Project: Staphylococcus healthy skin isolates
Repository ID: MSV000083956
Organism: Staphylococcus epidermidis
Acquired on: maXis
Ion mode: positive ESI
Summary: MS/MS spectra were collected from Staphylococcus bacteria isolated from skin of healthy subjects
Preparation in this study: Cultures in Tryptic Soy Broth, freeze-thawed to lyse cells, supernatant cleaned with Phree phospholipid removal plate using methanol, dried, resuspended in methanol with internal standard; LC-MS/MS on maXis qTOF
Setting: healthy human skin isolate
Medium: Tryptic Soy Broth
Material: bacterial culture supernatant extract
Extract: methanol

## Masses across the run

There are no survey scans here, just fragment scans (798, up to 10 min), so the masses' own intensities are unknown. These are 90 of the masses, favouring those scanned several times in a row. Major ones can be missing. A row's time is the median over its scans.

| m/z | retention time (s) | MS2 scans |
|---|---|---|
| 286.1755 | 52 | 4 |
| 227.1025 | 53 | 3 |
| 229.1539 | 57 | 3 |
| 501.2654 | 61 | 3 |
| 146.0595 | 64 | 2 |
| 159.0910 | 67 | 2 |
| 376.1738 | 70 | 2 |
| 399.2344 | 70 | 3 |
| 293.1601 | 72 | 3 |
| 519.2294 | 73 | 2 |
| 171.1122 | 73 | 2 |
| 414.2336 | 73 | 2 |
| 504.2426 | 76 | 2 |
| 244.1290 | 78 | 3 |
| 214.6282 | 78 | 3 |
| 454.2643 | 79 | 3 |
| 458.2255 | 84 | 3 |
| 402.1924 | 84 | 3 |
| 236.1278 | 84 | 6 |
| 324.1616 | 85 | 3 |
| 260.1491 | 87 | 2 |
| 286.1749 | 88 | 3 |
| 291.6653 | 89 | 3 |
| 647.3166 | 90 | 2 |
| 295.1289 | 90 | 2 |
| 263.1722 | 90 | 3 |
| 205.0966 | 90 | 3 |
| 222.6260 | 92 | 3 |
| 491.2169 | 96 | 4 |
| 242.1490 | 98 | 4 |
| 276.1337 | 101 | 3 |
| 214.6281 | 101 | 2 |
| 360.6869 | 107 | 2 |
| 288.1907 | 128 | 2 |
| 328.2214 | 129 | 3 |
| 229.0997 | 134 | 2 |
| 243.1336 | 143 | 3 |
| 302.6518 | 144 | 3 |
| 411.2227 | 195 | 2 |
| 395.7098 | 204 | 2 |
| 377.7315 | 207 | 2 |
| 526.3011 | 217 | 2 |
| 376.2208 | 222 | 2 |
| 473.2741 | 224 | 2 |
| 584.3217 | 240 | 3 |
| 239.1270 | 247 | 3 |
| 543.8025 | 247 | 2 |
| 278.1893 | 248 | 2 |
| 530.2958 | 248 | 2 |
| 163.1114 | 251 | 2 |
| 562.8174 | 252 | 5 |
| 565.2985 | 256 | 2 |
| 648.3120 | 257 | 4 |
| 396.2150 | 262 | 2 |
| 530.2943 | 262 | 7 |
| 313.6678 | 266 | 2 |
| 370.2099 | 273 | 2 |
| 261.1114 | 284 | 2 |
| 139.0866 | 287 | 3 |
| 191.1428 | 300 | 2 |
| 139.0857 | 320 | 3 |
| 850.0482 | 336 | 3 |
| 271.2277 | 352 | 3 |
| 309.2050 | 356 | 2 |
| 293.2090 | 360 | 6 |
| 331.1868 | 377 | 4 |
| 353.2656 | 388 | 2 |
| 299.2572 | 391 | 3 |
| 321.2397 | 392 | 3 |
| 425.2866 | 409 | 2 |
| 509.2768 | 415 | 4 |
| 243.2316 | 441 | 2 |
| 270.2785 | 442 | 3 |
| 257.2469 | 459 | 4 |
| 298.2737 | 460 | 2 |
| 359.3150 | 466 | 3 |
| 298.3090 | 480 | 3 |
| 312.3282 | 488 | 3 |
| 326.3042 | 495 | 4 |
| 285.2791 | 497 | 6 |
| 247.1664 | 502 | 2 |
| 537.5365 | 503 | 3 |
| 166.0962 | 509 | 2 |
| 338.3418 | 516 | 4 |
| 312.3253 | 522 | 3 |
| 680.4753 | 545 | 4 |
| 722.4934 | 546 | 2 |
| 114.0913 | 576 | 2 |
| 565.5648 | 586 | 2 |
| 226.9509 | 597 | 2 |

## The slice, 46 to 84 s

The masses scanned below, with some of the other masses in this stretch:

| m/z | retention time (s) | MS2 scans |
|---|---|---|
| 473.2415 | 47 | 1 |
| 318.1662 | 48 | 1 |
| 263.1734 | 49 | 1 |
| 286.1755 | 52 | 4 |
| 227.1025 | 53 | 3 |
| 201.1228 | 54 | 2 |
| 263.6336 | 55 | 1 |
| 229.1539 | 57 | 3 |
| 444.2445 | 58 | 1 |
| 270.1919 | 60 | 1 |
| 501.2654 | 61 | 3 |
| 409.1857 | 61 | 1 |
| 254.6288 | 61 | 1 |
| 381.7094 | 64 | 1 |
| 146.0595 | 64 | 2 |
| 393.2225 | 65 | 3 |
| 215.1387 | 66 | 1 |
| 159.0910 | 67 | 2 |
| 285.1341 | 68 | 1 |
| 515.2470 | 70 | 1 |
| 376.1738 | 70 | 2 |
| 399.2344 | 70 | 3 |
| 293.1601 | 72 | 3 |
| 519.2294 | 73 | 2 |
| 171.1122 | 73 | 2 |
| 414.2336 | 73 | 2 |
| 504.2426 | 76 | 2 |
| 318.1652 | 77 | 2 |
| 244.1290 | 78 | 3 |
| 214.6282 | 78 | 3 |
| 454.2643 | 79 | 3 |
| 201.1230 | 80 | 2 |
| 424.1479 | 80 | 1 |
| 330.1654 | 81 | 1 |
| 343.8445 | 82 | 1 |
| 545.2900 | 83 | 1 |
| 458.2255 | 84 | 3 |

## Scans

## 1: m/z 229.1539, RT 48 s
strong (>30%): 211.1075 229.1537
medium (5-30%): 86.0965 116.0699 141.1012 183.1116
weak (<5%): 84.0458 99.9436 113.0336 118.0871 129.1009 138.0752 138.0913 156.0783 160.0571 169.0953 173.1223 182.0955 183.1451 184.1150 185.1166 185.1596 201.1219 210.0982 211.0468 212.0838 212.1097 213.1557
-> Ion formula probably C11H21N2O3+. (p = 0.69). Likely class: Carboxylic acids and derivatives.
Peak assignments:
  84.0458 C4H6NO+
  86.0965 C5H12N+
  116.0699 C5H10NO2+
  118.0871 C5H12NO2+
  129.1009 C6H13N2O+
  141.1012 C7H13N2O+ (loss of C4H8O2)
  169.0953 C8H13N2O2+ (loss of C3H8O)
  183.1116 C9H15N2O2+ (loss of C2H6O)
  201.1219 C9H17N2O3+ (loss of C2H4)
  229.1537 C11H21N2O3+ precursor
Candidates for C11H20N2O3 [M+H]+, with the chance of each:
  H-Ile-Pro-OH, CCC(C)C(N)C(=O)N1CCCC1C(=O)O 12%
  Leucylproline, CC(C)CC(N)C(=O)N1CCCC1C(=O)O 11%
  none of these 77%

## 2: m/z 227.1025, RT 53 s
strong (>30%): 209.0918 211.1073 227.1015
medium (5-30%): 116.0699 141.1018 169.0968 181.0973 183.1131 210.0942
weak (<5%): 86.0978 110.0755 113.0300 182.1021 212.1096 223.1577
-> Ion formula probably C10H15N2O4+. (p = 0.66).
Peak assignments:
  116.0699 C5H10NO2+
  141.1018 C7H13N2O+ (loss of C3H2O3)
  169.0968 C8H13N2O2+ (loss of C2H2O2)
  181.0973 C9H13N2O2+ (loss of CH2O2)
  183.1131 C9H15N2O2+ (loss of CO2)
  209.0918 C10H13N2O3+ (loss of H2O)
  227.1015 C10H15N2O4+ precursor
Candidates for C10H14N2O4 [M+H]+, with the chance of each:
  Cyclo(Pro-Glu), O=C(O)CCC1NC(=O)C2CCCN2C1=O 35%
  none of these 65%

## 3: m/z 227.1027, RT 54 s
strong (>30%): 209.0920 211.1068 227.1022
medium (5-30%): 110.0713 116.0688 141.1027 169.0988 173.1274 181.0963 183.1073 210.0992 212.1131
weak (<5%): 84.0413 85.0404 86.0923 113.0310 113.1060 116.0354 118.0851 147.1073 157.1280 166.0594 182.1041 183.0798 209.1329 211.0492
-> Ion formula probably C10H15N2O4+.

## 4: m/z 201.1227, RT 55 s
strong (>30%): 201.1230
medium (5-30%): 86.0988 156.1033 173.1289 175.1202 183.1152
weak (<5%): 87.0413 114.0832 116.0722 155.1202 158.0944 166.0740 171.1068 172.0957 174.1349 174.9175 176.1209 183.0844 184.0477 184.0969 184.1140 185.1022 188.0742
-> Ion formula probably C9H17N2O3+.

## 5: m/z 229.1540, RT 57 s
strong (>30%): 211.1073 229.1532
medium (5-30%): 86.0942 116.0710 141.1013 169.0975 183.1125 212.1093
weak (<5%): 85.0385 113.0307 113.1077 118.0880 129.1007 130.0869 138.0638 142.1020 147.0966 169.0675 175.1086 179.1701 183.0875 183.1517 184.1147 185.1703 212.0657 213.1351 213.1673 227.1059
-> Ion formula probably C11H21N2O3+.

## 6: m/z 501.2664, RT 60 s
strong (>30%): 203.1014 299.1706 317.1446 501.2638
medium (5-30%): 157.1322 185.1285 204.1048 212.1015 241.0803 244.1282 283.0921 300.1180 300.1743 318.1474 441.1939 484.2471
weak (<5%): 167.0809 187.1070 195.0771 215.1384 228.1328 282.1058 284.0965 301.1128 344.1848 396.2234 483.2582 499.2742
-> Likely formula C21H36N6O8 ([M+H]+, ion C21H37N6O8+). (p = 0.93). Likely class: Polypeptides. A better scan would help confirm this.
Peak assignments:
  157.1322 C8H17N2O+
  167.0809 C8H11N2O2+
  185.1285 C9H17N2O2+
  212.1015 C9H14N3O3+
  244.1282 C10H18N3O4+
  283.0921 C12H15N2O6+
  441.1939 C19H29N4O8+ (loss of C2H8N2)
  483.2582 C21H35N6O7+ (loss of H2O)
  501.2638 C21H37N6O8+ precursor

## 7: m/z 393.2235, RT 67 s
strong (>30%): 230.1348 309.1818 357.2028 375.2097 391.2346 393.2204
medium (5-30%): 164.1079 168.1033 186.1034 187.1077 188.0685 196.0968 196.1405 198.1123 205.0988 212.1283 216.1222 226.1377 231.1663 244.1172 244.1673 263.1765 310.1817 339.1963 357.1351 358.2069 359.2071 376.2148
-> Ion formula probably C17H33N2O8+. A better scan would help confirm this. (p = 0.88).
Peak assignments:
  164.1079 C10H14NO+
  168.1033 C9H14NO2+
  187.1077 C8H15N2O3+
  188.0685 C11H10NO2+
  196.0968 C10H14NO3+
  198.1123 C10H16NO3+
  212.1283 C11H18NO3+
  216.1222 C10H18NO4+
  244.1172 C11H18NO5+
  244.1673 C16H22NO+
  263.1765 C15H23N2O2+
  309.1818 C16H25N2O4+
  357.2028 C17H29N2O6+ (loss of 2 H2O)
  375.2097 C17H31N2O7+ (loss of H2O)
  393.2204 C17H33N2O8+ precursor

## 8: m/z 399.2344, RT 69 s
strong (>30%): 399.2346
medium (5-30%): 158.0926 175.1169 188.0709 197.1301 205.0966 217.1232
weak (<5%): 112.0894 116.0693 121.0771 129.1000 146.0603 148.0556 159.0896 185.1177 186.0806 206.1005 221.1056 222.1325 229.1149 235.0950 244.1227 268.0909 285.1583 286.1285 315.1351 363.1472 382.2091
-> Neutral losses: NH3 to 382.2091. By mass alone: 116.0693 C5H10NO2+.

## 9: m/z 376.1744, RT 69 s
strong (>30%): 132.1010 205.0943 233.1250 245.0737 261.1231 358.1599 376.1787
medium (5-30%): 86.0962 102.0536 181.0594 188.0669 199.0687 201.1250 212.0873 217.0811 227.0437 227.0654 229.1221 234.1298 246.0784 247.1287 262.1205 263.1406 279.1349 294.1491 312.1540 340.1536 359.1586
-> Neutral losses: 2 H2O to 340.1536. By mass alone: 102.0536 C4H8NO2+, 86.0962 C5H12N+.

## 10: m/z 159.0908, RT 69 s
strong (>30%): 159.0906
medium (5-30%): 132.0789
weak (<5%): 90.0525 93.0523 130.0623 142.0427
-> Likely formula C10H10N2 ([M+H]+, ion C10H11N2+). (p = 0.83).
Peak assignments:
  132.0789 C9H10N+ (loss of HCN)
  159.0906 C10H11N2+ precursor
Candidates for C10H10N2 [M+H]+, with the chance of each:
  5,6,7,8-tetrahydroquinoline-6-carbonitrile, N#CC1CCc2ncccc2C1 37%
  5,6,7,8-tetrahydroisoquinoline-5-carbonitrile, N#CC1CCCc2cnccc21 14%
  6-methyl-5,7-dihydrocyclopenta[b]pyridine-6-carbonitrile, CC1(C#N)Cc2cccnc2C1 9%
  none of these 40%

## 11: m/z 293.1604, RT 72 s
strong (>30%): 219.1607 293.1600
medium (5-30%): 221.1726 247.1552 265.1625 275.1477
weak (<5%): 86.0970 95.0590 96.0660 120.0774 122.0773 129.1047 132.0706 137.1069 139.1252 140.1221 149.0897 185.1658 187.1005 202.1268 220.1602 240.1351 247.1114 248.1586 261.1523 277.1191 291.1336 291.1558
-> Ion formula probably C14H21N4O3+. (p = 0.78).
Peak assignments:
  86.0970 C5H12N+
  95.0590 C5H7N2+
  120.0774 C3H10N3O2+
  137.1069 C8H13N2+
  219.1607 C12H19N4+ (loss of C2H2O3)
  240.1351 C11H18N3O3+ (loss of C3H3N)
  247.1552 C13H19N4O+ (loss of CH2O2)
  265.1625 C13H21N4O2+ (loss of CO)
  275.1477 C14H19N4O2+ (loss of H2O)

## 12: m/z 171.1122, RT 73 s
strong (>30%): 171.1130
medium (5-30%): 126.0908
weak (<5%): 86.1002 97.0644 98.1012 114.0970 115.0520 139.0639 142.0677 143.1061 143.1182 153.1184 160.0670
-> Likely formula C8H14N2O2 ([M+H]+, ion C8H15N2O2+).

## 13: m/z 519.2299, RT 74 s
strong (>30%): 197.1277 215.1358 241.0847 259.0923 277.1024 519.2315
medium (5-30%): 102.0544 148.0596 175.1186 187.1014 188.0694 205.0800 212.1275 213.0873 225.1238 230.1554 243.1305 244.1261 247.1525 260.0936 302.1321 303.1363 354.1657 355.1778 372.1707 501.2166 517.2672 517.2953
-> Likely formula C21H34N4O11 ([M+H]+, ion C21H35N4O11+). (p = 0.95). Likely class: Polypeptides.
Peak assignments:
  102.0544 C4H8NO2+
  148.0596 C5H10NO4+
  175.1186 C6H15N4O2+
  188.0694 C11H10NO2+
  197.1277 C10H17N2O2+
  205.0800 C7H13N2O5+
  212.1275 C11H18NO3+
  213.0873 C9H13N2O4+
  225.1238 C11H17N2O3+
  230.1554 C15H20NO+
  241.0847 C15H13O3+
  243.1305 C6H19N4O6+
  244.1261 C10H18N3O4+
  259.0923 C10H15N2O6+
  277.1024 C10H17N2O7+
  302.1321 C12H20N3O6+
  303.1363 C9H23N2O9+
  354.1657 C16H24N3O6+
  501.2166 C21H33N4O10+ (loss of H2O)
  519.2315 C21H35N4O11+ precursor

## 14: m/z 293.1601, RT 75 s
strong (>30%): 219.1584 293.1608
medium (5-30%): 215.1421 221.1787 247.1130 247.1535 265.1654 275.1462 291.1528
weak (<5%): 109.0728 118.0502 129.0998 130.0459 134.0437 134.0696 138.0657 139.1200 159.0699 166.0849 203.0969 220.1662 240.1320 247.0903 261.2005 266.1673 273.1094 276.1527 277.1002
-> Ion formula probably C14H21N4O3+. (p = 0.78).
Peak assignments:
  118.0502 C4H8NO3+
  134.0696 C7H8N3+
  138.0657 C6H8N3O+
  166.0849 C9H12NO2+
  219.1584 C12H19N4+ (loss of C2H2O3)
  240.1320 C11H18N3O3+ (loss of C3H3N)
  247.1535 C13H19N4O+ (loss of CH2O2)
  265.1654 C13H21N4O2+ (loss of CO)
  293.1608 C14H21N4O3+ precursor

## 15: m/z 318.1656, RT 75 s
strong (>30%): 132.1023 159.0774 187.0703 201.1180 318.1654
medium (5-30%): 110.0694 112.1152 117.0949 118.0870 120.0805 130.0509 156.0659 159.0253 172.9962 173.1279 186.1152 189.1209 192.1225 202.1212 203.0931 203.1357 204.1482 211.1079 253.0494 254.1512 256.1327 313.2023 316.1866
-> Ion formula probably C13H24N3O6+. A better scan would help confirm this. (p = 0.76).
Peak assignments:
  110.0694 C5H8N3+
  118.0870 C5H12NO2+
  120.0805 C8H10N+
  130.0509 C5H8NO3+
  132.1023 C6H14NO2+
  156.0659 C7H10NO3+
  159.0774 C6H11N2O3+
  173.1279 C8H17N2O2+
  187.0703 C7H11N2O4+
  189.1209 C8H17N2O3+
  192.1225 C8H18NO4+
  204.1482 C12H18N3+
  211.1079 C10H15N2O3+
  254.1512 C12H20N3O3+ (loss of CH2O2 + H2O)
  318.1654 C13H24N3O6+ precursor
Candidates for C13H23N3O6 [M+H]+, with the chance of each:
  Glu-Gly-Ile, CCC(C)C(NC(=O)CNC(=O)C(N)CCC(=O)O)C(=O)O 12%
  Glu-Gly-Leu, CC(C)CC(NC(=O)CNC(=O)C(N)CCC(=O)O)C(=O)O 4%
  none of these 84%

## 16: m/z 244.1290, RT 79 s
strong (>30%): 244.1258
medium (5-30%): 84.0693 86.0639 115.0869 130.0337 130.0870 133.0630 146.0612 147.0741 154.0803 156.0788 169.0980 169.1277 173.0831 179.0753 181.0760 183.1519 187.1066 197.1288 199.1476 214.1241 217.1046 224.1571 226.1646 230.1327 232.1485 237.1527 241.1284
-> Neutral losses: C2H5NO2 to 169.0980, C5H7NO3 to 115.0869. By mass alone: 115.0869 C5H11N2O+.

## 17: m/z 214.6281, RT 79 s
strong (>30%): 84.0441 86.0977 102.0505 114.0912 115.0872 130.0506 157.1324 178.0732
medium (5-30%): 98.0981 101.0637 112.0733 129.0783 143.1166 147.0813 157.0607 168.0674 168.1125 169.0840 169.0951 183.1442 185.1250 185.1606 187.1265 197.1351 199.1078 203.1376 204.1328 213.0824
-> No confident match or formula.

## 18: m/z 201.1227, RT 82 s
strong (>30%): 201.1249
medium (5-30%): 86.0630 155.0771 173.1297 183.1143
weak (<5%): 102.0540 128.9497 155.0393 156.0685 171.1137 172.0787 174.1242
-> Likely formula C9H16N2O3 ([M+H]+, ion C9H17N2O3+). (p = 0.75).
Peak assignments:
  102.0540 C4H8NO2+ (loss of C5H9NO)
  171.1137 C8H15N2O2+ (loss of CH2O)
  173.1297 C8H17N2O2+ (loss of CO)
  183.1143 C9H15N2O2+ (loss of H2O)
  201.1249 C9H17N2O3+ precursor
Candidates for C9H16N2O3 [M+H]+, with the chance of each:
  Cyclo-(Ile-Ser), CCC(C)C1NC(=O)C(CO)NC1=O 12%
  none of these 88%

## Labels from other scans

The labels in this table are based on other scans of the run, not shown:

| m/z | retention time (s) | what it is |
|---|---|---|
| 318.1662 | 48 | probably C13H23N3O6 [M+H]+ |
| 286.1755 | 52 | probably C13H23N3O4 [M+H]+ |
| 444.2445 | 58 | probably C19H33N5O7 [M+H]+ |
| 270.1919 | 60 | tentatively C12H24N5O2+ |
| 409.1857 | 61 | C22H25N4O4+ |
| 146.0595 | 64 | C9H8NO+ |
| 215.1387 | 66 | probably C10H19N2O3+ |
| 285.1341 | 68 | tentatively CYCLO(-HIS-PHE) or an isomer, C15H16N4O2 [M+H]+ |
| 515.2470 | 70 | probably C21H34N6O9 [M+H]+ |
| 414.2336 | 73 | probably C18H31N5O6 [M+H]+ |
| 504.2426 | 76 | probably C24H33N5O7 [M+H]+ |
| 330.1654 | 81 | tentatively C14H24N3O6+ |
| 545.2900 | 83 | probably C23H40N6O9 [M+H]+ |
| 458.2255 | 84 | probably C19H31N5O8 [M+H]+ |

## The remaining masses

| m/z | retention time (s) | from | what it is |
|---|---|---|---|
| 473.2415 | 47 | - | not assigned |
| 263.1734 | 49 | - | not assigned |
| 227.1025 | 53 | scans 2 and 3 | tentatively C10H15N2O4+ |
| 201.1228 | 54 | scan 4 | tentatively C9H17N2O3+ |
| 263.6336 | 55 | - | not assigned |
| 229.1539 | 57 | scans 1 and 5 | tentatively C11H21N2O3+ |
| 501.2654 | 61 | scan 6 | probably C21H36N6O8 [M+H]+ |
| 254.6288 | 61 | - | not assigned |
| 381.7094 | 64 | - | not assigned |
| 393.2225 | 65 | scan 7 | tentatively C17H33N2O8+ |
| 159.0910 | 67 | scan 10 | probably C10H10N2 [M+H]+ |
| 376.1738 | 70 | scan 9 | not assigned |
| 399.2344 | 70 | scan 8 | not assigned |
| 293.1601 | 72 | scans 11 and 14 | tentatively C14H21N4O3+ |
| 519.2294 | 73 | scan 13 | probably C21H34N4O11 [M+H]+ |
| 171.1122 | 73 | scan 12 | probably C8H14N2O2 [M+H]+ |
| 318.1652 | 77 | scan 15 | tentatively C13H24N3O6+ |
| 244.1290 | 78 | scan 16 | not assigned |
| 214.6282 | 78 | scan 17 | not assigned |
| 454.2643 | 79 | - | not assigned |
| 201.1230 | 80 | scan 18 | probably C9H16N2O3 [M+H]+ |
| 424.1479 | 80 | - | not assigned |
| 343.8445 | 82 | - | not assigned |